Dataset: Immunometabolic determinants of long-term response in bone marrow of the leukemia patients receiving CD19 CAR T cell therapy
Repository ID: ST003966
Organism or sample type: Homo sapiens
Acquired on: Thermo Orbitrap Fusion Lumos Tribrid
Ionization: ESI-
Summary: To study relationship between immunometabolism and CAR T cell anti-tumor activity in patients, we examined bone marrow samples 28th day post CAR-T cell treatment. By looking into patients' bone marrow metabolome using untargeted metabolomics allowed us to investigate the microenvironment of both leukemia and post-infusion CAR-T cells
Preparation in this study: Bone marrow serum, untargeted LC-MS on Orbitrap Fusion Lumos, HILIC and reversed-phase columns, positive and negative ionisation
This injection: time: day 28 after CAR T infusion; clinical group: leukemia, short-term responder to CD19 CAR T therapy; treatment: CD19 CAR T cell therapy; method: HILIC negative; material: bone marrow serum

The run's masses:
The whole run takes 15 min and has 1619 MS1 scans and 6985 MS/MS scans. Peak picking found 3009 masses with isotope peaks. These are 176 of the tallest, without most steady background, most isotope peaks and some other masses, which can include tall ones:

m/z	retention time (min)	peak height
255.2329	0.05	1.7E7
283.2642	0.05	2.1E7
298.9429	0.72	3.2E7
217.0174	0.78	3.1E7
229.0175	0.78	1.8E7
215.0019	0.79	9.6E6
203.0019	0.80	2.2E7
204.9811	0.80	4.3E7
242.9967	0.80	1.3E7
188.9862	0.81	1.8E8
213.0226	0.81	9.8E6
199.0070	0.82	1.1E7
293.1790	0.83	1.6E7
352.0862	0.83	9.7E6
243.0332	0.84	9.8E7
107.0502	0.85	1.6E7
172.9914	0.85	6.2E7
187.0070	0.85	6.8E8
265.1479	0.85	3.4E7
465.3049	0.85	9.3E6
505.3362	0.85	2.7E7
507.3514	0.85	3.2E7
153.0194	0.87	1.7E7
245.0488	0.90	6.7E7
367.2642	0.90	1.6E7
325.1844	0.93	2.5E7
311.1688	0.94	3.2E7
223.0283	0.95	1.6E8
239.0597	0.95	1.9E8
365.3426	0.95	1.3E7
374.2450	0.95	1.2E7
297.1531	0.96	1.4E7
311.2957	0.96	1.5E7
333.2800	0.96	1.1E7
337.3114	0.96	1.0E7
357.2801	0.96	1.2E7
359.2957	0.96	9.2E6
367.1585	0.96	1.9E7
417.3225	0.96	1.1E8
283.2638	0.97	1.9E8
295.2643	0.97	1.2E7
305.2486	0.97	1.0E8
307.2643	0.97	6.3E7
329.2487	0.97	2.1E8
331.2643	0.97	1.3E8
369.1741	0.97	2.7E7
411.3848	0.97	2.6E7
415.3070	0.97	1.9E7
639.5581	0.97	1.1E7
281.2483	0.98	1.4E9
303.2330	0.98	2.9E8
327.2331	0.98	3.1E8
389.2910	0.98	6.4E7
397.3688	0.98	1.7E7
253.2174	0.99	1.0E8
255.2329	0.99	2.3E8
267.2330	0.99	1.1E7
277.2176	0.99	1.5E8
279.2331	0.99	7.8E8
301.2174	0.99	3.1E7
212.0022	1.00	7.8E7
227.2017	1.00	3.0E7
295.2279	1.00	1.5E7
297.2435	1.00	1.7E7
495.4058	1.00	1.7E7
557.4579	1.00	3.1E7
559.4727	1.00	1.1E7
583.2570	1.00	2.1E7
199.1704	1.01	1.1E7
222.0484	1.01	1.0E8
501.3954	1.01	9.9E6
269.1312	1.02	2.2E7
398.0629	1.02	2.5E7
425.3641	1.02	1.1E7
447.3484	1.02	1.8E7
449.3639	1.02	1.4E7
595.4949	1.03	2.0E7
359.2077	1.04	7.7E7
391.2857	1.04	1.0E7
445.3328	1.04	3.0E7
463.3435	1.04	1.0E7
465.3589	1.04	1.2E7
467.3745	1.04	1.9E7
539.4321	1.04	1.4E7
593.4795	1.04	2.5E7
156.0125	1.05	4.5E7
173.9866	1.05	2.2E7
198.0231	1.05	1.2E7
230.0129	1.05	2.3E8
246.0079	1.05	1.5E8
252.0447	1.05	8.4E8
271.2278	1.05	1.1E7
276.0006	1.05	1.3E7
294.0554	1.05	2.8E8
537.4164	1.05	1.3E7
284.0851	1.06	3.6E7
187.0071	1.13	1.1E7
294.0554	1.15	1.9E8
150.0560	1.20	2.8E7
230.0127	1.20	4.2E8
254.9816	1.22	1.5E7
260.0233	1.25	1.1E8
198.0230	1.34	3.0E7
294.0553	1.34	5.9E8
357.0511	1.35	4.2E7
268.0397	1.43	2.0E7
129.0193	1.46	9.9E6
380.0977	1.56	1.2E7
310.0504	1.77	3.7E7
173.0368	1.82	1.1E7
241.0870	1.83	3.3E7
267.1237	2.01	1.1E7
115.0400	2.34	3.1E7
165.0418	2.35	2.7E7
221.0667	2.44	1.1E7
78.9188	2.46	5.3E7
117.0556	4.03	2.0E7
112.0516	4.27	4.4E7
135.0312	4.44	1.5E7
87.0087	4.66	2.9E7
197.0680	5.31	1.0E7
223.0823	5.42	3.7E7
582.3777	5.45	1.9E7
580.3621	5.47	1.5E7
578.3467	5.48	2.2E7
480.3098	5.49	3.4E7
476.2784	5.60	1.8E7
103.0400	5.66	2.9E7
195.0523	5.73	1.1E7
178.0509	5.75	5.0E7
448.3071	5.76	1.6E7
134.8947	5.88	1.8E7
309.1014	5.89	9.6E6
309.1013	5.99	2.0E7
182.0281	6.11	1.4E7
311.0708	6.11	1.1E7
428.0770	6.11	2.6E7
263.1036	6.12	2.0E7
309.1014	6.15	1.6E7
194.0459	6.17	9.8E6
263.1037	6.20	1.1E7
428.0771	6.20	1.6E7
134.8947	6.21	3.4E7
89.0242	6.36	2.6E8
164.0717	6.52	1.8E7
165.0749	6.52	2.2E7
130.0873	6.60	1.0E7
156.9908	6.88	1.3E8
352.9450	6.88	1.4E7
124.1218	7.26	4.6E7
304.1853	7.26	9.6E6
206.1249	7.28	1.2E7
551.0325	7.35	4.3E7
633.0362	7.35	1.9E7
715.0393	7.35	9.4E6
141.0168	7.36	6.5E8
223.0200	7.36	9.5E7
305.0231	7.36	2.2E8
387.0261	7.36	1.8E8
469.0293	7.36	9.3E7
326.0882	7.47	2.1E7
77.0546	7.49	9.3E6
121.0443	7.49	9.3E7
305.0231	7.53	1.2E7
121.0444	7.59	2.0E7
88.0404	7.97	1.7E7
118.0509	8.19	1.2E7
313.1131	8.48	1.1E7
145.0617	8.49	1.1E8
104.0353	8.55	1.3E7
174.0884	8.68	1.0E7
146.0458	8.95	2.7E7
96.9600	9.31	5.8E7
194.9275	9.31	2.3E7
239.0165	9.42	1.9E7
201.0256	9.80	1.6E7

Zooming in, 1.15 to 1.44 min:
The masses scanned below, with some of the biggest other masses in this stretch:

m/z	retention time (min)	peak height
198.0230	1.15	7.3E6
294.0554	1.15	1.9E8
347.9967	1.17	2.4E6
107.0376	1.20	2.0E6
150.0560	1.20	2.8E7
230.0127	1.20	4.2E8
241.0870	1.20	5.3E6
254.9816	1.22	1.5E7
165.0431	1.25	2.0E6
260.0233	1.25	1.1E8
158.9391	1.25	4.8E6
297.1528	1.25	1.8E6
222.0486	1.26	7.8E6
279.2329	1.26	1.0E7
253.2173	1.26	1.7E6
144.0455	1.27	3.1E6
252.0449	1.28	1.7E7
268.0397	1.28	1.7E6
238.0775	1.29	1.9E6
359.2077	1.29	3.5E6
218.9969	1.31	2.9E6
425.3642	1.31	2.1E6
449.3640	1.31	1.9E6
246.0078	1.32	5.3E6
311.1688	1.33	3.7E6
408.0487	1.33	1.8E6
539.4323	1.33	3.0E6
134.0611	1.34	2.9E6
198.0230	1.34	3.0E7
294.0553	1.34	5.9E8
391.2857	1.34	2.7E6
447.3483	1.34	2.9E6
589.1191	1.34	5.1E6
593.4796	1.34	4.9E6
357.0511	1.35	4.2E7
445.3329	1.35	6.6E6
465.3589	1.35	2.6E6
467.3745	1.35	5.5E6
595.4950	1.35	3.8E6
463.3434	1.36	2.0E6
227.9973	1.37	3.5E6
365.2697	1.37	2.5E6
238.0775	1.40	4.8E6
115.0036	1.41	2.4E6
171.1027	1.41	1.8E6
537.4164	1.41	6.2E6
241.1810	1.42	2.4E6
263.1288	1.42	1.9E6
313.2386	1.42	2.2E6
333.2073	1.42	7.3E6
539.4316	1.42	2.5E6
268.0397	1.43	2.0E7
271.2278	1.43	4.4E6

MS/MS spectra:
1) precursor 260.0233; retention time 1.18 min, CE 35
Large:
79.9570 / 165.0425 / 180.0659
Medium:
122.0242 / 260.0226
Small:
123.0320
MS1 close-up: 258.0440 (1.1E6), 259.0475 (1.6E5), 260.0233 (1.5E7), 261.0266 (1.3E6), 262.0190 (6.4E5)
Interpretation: Tentatively (4-acetamido-2-methoxyphenyl) hydrogen sulfate, COc1cc(NC(C)=O)ccc1OS(=O)(=O)O or a related isomer (C9H11NO6S, [M-H]-). Estimated probability 0.51. Class: Organic sulfuric acids and derivatives.
Candidates for C9H11NO6S [M-H]-, with the chance of each: (4-acetamido-2-methoxyphenyl) hydrogen sulfate, COc1cc(NC(C)=O)ccc1OS(=O)(=O)O: 0.20; not listed: 0.80
Fragment ions: 260.0226 = precursor; 180.0659 = C9H10NO3- (loss of SO3); 165.0425 = C8H7NO3-•; 122.0242 = C6H4NO2- (loss of C3H6O4S)

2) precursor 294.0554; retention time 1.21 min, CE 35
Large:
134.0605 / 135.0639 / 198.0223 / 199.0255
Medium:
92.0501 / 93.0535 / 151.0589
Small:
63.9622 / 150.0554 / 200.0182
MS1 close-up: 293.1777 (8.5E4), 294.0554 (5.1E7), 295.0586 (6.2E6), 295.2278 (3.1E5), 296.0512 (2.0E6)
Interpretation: Composition C12H12N3O4S-; not identified further. Estimated probability 1.00.
Fragment ions: 198.0223 = C8H8NO3S- (loss of C4H4N2O); 150.0554 = C8H8NO2- (loss of C4H4N2O2S); 134.0605 = C8H8NO- (loss of C4H4N2O3S); 92.0501 = C6H6N-

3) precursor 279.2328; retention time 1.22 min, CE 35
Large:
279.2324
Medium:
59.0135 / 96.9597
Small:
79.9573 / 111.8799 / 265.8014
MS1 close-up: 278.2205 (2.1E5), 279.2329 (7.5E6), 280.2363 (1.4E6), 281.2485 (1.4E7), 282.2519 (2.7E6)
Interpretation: Composition C18H31O2-; not identified further. This scan alone may not settle the call.

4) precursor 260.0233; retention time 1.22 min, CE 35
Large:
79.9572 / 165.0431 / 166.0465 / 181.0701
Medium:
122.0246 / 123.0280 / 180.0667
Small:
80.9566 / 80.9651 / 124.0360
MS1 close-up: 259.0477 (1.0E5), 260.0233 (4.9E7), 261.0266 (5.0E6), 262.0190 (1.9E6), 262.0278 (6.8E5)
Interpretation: Ion C9H10NO6S-, likely [M-H]- of C9H11NO6S; structure open. Some main peaks are unassigned, so the spectrum may be mixed.

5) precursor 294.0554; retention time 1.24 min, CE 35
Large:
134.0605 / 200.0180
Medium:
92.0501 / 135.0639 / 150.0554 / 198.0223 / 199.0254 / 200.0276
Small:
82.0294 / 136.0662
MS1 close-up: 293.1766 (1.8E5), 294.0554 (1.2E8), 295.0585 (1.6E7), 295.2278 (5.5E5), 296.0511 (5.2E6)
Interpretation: [M-H]- of C12H13N3O4S; best candidate, uncertain: Acetyl-sulfamethoxazole, CC(=O)Nc1ccc(S(=O)(=O)Nc2cc(C)on2)cc1. Estimated probability 0.56.
Candidates for C12H13N3O4S [M-H]-, with the chance of each: Acetyl-sulfamethoxazole, CC(=O)Nc1ccc(S(=O)(=O)Nc2cc(C)on2)cc1: 0.56; not listed: 0.44
Fragment ions: 200.0276 = C10H6N3S- (loss of C2H6O4); 198.0223 = C8H8NO3S- (loss of C4H4N2O); 150.0554 = C8H8NO2- (loss of C4H4N2O2S); 134.0605 = C8H8NO- (loss of C4H4N2O3S); 92.0501 = C6H6N-

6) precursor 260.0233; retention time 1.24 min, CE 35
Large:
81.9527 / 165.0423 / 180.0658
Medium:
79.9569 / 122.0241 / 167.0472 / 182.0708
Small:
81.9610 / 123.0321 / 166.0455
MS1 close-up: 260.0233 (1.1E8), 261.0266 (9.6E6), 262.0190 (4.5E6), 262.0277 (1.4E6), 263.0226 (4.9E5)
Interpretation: Tentatively (4-acetamido-2-methoxyphenyl) hydrogen sulfate, COc1cc(NC(C)=O)ccc1OS(=O)(=O)O or a related isomer (C9H11NO6S, [M-H]-). Estimated probability 0.50.
Candidates for C9H11NO6S [M-H]-, with the chance of each: (4-acetamido-2-methoxyphenyl) hydrogen sulfate, COc1cc(NC(C)=O)ccc1OS(=O)(=O)O: 0.19; not listed: 0.81
Fragment ions: 180.0658 = C9H10NO3- (loss of SO3); 165.0423 = C8H7NO3-•; 122.0241 = C6H4NO2- (loss of C3H6O4S)

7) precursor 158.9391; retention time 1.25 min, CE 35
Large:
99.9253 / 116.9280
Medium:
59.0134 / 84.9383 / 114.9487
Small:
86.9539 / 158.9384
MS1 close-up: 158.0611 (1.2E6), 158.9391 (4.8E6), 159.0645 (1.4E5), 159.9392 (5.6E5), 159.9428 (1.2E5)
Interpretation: Likely inorganic or metal-containing ion. Estimated probability 0.80.

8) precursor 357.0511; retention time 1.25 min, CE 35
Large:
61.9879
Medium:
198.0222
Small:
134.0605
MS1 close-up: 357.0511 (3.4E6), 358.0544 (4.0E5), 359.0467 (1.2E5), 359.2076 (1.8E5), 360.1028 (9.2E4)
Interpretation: Elutes with scan 5, and the two masses fit one molecule, C12H13N3O4S, as [M-H]- there and [M+NO3]- here. That would make the ion C12H13N4O7S-.
Fragment ions: 198.0222 = C8H8NO3S- (loss of C4H5N3O4)

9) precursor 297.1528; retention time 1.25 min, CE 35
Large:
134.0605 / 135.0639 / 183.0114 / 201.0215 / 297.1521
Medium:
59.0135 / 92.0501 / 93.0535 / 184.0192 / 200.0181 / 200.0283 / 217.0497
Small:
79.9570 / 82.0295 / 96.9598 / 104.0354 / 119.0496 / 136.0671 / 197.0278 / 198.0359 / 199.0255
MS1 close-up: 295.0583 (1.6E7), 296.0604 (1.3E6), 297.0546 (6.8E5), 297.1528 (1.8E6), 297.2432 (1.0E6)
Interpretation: Composition C16H25O3S-; not identified further. This scan alone may not settle the call. The spectrum may be mixed.

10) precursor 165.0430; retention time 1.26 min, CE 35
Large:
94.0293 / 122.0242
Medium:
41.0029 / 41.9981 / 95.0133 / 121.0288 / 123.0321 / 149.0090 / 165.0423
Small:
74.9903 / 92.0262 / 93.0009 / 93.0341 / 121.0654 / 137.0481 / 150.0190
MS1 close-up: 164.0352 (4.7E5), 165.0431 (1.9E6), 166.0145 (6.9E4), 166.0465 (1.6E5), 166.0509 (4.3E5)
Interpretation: Elutes with scan 1, whose fragments include this mass, so it may be a piece formed before the scan. Without that clue: Small ions: 95.0133 C5H3O2-, 94.0293 C5H4NO-, 41.0029 C2HO-. No confident formula. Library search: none.

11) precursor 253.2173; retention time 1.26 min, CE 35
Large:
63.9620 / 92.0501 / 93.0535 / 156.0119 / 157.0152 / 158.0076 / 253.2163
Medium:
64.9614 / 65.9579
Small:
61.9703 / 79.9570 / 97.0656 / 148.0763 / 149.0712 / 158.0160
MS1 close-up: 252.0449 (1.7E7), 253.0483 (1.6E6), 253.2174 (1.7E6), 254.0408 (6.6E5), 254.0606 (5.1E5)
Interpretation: Composition C16H29O2-; not identified further. Some main peaks are unassigned, so the spectrum may be mixed. The spectrum may be mixed.

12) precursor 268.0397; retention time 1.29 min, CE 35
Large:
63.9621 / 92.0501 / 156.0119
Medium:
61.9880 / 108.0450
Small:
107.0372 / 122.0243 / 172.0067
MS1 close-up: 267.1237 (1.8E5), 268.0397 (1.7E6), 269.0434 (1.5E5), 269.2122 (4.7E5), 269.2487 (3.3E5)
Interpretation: Ion C10H10N3O4S-, likely [M-H]- of C10H11N3O4S; structure open. Estimated probability 0.99. Class: Benzene and substituted derivatives.
Candidates for C10H11N3O4S [M-H]-, with the chance of each: 5-Hydroxysulfamethoxazole, Nc1ccc(S(=O)(=O)Nc2cc(CO)on2)cc1: 0.12; not listed: 0.88
Fragment ions: 172.0067 = C6H6NO3S- (loss of C4H4N2O); 156.0119 = C6H6NO2S- (loss of C4H4N2O2); 108.0450 = C6H6NO- (loss of C4H4N2O3S); 92.0501 = C6H6N- (loss of C4H4N2O4S)

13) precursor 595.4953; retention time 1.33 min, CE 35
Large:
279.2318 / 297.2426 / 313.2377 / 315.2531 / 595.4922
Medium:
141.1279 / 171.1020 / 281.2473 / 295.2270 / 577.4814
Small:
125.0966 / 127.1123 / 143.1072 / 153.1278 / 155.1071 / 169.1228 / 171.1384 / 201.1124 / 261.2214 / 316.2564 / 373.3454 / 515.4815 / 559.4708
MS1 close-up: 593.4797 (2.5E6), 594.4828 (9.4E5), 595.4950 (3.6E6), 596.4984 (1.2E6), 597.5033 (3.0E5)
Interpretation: Composition C36H67O6-; not identified further. Estimated probability 0.98.
Fragment ions: 595.4922 = precursor; 577.4814 = C36H65O5- (loss of H2O); 559.4708 = C36H63O4- (loss of 2 H2O); 373.3454 = C26H45O-; 315.2531 = C18H35O4-; 313.2377 = C18H33O4-; 297.2426 = C18H33O3-; 295.2270 = C18H31O3-; 281.2473 = C18H33O2-; 279.2318 = C18H31O2-; 171.1020 = C9H15O3-; 155.1071 = C9H15O2-; 141.1279 = C9H17O-; 127.1123 = C8H15O-; 125.0966 = C8H13O-

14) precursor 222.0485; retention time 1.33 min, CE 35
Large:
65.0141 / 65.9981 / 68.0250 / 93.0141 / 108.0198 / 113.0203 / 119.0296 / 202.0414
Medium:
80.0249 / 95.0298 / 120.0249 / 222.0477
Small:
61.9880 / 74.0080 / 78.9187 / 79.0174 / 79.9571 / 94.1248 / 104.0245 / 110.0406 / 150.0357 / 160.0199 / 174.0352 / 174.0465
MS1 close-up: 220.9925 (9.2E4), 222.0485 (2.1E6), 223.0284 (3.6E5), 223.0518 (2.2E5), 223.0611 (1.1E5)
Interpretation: Composition C10H6F2N3O-; not identified further. Estimated probability 1.00.
Fragment ions: 222.0477 = precursor; 202.0414 = C10H5FN3O- (loss of HF); 150.0357 = C8H5FNO- (loss of C2HFN2); 120.0249 = C7H3FN- (loss of C3H3FN2O); 119.0296 = C8H4F- (loss of C2H2FN3O); 113.0203 = C6H3F2- (loss of C4H3N3O); 108.0198 = C4H2N3O- (loss of C6H4F2); 95.0298 = C6H4F- (loss of C4H2FN3O); 80.0249 = C3H2N3- (loss of C7H4F2O); 65.9981 = C3NO- (loss of C7H6F2N2); 65.0141 = C3HN2- (loss of C7H5F2NO)

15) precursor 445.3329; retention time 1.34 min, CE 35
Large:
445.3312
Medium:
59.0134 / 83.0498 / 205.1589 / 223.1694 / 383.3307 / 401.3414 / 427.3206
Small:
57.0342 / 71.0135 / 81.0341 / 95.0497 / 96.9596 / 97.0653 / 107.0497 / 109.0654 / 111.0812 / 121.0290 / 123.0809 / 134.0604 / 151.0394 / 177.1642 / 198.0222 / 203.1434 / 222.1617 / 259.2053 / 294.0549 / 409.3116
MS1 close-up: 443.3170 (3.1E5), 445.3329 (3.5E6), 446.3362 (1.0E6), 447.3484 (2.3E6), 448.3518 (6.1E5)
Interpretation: Ion C28H45O4-, likely [M-H]- of C28H46O4; structure open. Estimated probability 0.95.
Fragment ions: 445.3312 = precursor; 427.3206 = C28H43O3- (loss of H2O); 401.3414 = C27H45O2- (loss of CO2); 383.3307 = C27H43O- (loss of CH2O3); 259.2053 = C18H27O- (loss of C10H18O3); 223.1694 = C14H23O2-; 222.1617 = C14H22O2-•; 205.1589 = C14H21O-; 203.1434 = C14H19O-; 177.1642 = C13H21-; 151.0394 = C8H7O3-; 123.0809 = C8H11O-; 121.0290 = C7H5O2-; 109.0654 = C7H9O-; 107.0497 = C7H7O-; 97.0653 = C6H9O-; 95.0497 = C6H7O-; 83.0498 = C5H7O-; 81.0341 = C5H5O-; 71.0135 = C3H3O2-; 59.0134 = C2H3O2-; 57.0342 = C3H5O-

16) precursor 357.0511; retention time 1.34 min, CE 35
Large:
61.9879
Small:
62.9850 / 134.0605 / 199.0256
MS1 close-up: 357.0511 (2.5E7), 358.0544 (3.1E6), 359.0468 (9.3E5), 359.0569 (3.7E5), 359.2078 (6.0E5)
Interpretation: Comes out with scan 5, and the two masses fit one molecule, C12H13N3O4S, as [M-H]- there and [M+NO3]- here. So this ion is probably C12H13N4O7S-.

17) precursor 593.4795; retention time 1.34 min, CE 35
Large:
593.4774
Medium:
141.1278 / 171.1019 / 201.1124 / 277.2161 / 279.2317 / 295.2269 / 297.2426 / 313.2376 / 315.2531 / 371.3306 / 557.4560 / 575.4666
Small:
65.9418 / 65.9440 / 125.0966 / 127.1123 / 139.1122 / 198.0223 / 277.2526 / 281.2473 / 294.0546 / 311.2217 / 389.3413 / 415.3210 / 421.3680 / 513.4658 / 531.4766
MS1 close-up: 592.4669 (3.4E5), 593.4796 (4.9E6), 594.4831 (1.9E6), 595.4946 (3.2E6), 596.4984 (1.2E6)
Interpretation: Ion C36H65O6-, likely [M-H]- of C36H66O6; structure open. Estimated probability 0.93.
Fragment ions: 593.4774 = precursor; 575.4666 = C36H63O5- (loss of H2O); 557.4560 = C36H61O4- (loss of 2 H2O); 531.4766 = C35H63O3- (loss of CH2O3); 513.4658 = C35H61O2- (loss of CH4O4); 389.3413 = C26H45O2-; 371.3306 = C26H43O-; 315.2531 = C18H35O4-; 313.2376 = C18H33O4-; 311.2217 = C18H31O4-; 297.2426 = C18H33O3-; 295.2269 = C18H31O3-; 281.2473 = C18H33O2-; 279.2317 = C18H31O2-; 277.2526 = C19H33O-; 277.2161 = C18H29O2-; 201.1124 = C10H17O4-; 171.1019 = C9H15O3-; 141.1278 = C9H17O-; 139.1122 = C9H15O-; 127.1123 = C8H15O-; 125.0966 = C8H13O-

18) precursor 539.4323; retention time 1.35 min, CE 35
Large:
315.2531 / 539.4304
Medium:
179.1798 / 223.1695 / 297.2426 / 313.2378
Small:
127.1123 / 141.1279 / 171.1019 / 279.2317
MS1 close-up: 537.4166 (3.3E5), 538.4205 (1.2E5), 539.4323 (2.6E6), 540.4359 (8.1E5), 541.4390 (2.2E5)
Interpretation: Ion C32H59O6-, likely [M-H]- of C32H60O6; structure open. Estimated probability 0.98.
Fragment ions: 539.4304 = precursor; 315.2531 = C18H35O4-; 313.2378 = C18H33O4-; 297.2426 = C18H33O3-; 279.2317 = C18H31O2-; 223.1695 = C14H23O2-; 179.1798 = C13H23-; 141.1279 = C9H17O-

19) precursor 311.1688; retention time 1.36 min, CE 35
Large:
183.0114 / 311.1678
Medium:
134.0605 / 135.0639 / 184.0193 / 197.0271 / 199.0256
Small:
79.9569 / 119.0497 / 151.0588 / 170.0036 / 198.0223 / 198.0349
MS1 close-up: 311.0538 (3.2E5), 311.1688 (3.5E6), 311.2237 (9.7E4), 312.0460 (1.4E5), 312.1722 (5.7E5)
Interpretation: Ion C17H27O3S-, likely [M-H]- of C17H28O3S; structure open. Estimated probability 0.97.
Candidates for C17H28O3S [M-H]-, with the chance of each: 4-undecan-3-ylbenzenesulfonic acid, CCCCCCCCC(CC)c1ccc(S(=O)(=O)O)cc1: 0.13; 4-undecan-6-ylbenzenesulfonic acid, CCCCCC(CCCCC)c1ccc(S(=O)(=O)O)cc1: 0.11; C11-LAS, CCCCCCC(CCCC)c1ccc(S(=O)(=O)O)cc1: 0.07; 4-undecan-2-ylbenzenesulfonic acid, CCCCCCCCCC(C)c1ccc(S(=O)(=O)O)cc1: 0.07; not listed: 0.62
Fragment ions: 311.1678 = precursor; 197.0271 = C9H9O3S- (loss of C8H18); 184.0193 = C8H8O3S-•; 183.0114 = C8H7O3S- (loss of C9H20)

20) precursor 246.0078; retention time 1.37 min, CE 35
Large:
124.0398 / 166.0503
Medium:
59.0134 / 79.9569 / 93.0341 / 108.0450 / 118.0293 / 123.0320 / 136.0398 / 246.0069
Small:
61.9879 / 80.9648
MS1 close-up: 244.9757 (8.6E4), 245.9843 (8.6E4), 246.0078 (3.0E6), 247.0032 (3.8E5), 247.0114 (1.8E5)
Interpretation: Ion C8H8NO6S-, likely [M-H]- of C8H9NO6S; structure open. Estimated probability 0.95.
Fragment ions: 246.0069 = precursor; 166.0503 = C8H8NO3- (loss of SO3); 136.0398 = C7H6NO2- (loss of CH2O4S); 124.0398 = C6H6NO2- (loss of C2H2O4S); 118.0293 = C7H4NO- (loss of CH4O5S); 108.0450 = C6H6NO- (loss of C2H2O5S); 93.0341 = C6H5O- (loss of C2H3NO5S); 59.0134 = C2H3O2- (loss of C6H5NO4S)

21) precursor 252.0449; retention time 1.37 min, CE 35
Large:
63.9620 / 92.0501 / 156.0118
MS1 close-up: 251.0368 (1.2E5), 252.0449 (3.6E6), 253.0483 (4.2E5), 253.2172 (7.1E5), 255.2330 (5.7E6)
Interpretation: Ion C10H10N3O3S-, likely [M-H]- of C10H11N3O3S; structure open. Estimated probability 1.00.
Fragment ions: 156.0118 = C6H6NO2S- (loss of C4H4N2O); 92.0501 = C6H6N- (loss of C4H4N2O3S)

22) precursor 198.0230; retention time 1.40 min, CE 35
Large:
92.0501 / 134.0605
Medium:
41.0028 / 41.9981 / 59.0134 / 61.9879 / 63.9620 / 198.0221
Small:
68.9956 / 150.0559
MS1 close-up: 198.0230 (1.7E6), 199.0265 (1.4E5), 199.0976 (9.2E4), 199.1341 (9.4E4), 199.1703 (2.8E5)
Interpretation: Comes out with scan 2, which has this ion among its fragments, so it may be a piece formed before the scan. Going by this scan only: Composition C8H8NO3S-; not identified further. Estimated probability 1.00.
Fragment ions: 198.0221 = precursor; 134.0605 = C8H8NO- (loss of O2S); 92.0501 = C6H6N- (loss of C2H2O3S); 59.0134 = C2H3O2- (loss of C6H5NOS); 41.9981 = CNO- (loss of C7H8O2S); 41.0028 = C2HO- (loss of C6H7NO2S)

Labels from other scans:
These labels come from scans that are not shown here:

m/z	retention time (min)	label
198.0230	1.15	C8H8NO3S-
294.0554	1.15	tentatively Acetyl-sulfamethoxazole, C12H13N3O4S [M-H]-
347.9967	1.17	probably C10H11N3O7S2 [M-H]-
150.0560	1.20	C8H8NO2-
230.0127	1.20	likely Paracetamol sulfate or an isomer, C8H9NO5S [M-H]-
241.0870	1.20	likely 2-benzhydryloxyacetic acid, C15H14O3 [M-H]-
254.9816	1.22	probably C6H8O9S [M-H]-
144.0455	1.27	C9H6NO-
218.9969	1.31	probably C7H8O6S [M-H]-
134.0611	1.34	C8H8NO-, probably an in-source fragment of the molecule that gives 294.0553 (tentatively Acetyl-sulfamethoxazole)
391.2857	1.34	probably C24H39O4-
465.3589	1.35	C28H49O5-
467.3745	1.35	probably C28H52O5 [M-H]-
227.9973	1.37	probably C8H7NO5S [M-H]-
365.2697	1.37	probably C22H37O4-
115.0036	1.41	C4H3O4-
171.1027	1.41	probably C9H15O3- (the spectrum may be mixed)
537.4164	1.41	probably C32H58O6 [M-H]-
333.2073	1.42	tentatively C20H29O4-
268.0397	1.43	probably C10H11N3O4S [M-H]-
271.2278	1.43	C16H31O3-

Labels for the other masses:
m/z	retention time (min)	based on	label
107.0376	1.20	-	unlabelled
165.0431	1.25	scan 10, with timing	probably an in-source fragment of the molecule that gives 260.0233 (C9H11NO6S)
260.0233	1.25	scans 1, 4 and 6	tentatively (4-acetamido-2-methoxyphenyl) hydrogen sulfate or an isomer, C9H11NO6S [M-H]-
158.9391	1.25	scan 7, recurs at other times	probably an inorganic or metal-containing ion (perhaps background, or a peak's tail)
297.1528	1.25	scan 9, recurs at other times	probably C16H25O3S- (the spectrum may be mixed) (perhaps background, or a peak's tail)
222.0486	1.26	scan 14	C10H6F2N3O-
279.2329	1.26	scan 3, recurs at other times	probably C18H31O2- (perhaps background, or a peak's tail)
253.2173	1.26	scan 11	probably C16H29O2- (the spectrum may be mixed)
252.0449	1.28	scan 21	probably C10H11N3O3S [M-H]-
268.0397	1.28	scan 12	probably C10H11N3O4S [M-H]-
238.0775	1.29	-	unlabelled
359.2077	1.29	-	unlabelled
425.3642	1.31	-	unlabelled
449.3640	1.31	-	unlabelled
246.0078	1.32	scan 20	probably C8H9NO6S [M-H]-
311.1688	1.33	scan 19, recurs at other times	probably C17H28O3S [M-H]- (perhaps background, or a peak's tail)
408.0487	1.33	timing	probably [M+CF3COO]- of the molecule that gives 294.0553 (tentatively Acetyl-sulfamethoxazole)
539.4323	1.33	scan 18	probably C32H60O6 [M-H]-
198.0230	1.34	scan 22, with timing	C8H8NO3S-, probably an in-source fragment of the molecule that gives 294.0553 (tentatively Acetyl-sulfamethoxazole)
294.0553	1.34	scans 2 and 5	tentatively Acetyl-sulfamethoxazole, C12H13N3O4S [M-H]-
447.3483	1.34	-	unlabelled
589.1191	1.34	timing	probably [2M-H]- of the molecule that gives 294.0553 (tentatively Acetyl-sulfamethoxazole)
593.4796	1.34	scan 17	probably C36H66O6 [M-H]-
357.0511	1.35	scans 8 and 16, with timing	probably [M+NO3]- of the molecule that gives 294.0553 (tentatively Acetyl-sulfamethoxazole)
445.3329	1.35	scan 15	probably C28H46O4 [M-H]-
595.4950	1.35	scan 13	C36H67O6-
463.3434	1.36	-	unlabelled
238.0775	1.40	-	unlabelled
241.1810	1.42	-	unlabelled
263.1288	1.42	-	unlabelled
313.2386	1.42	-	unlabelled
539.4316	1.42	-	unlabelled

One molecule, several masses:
- At 1.25 min, 2 masses probably come from one molecule, tentatively (4-acetamido-2-methoxyphenyl) hydrogen sulfate or an isomer (C9H11NO6S): 260.0233 [M-H]- and 165.0431 fragment.
- At 1.34 min, 6 masses probably come from one molecule, tentatively Acetyl-sulfamethoxazole (C12H13N3O4S): 294.0553 [M-H]-, 357.0511 [M+NO3]-, 408.0487 [M+CF3COO]-, 589.1191 [2M-H]-, 134.0611 fragment and 198.0230 fragment.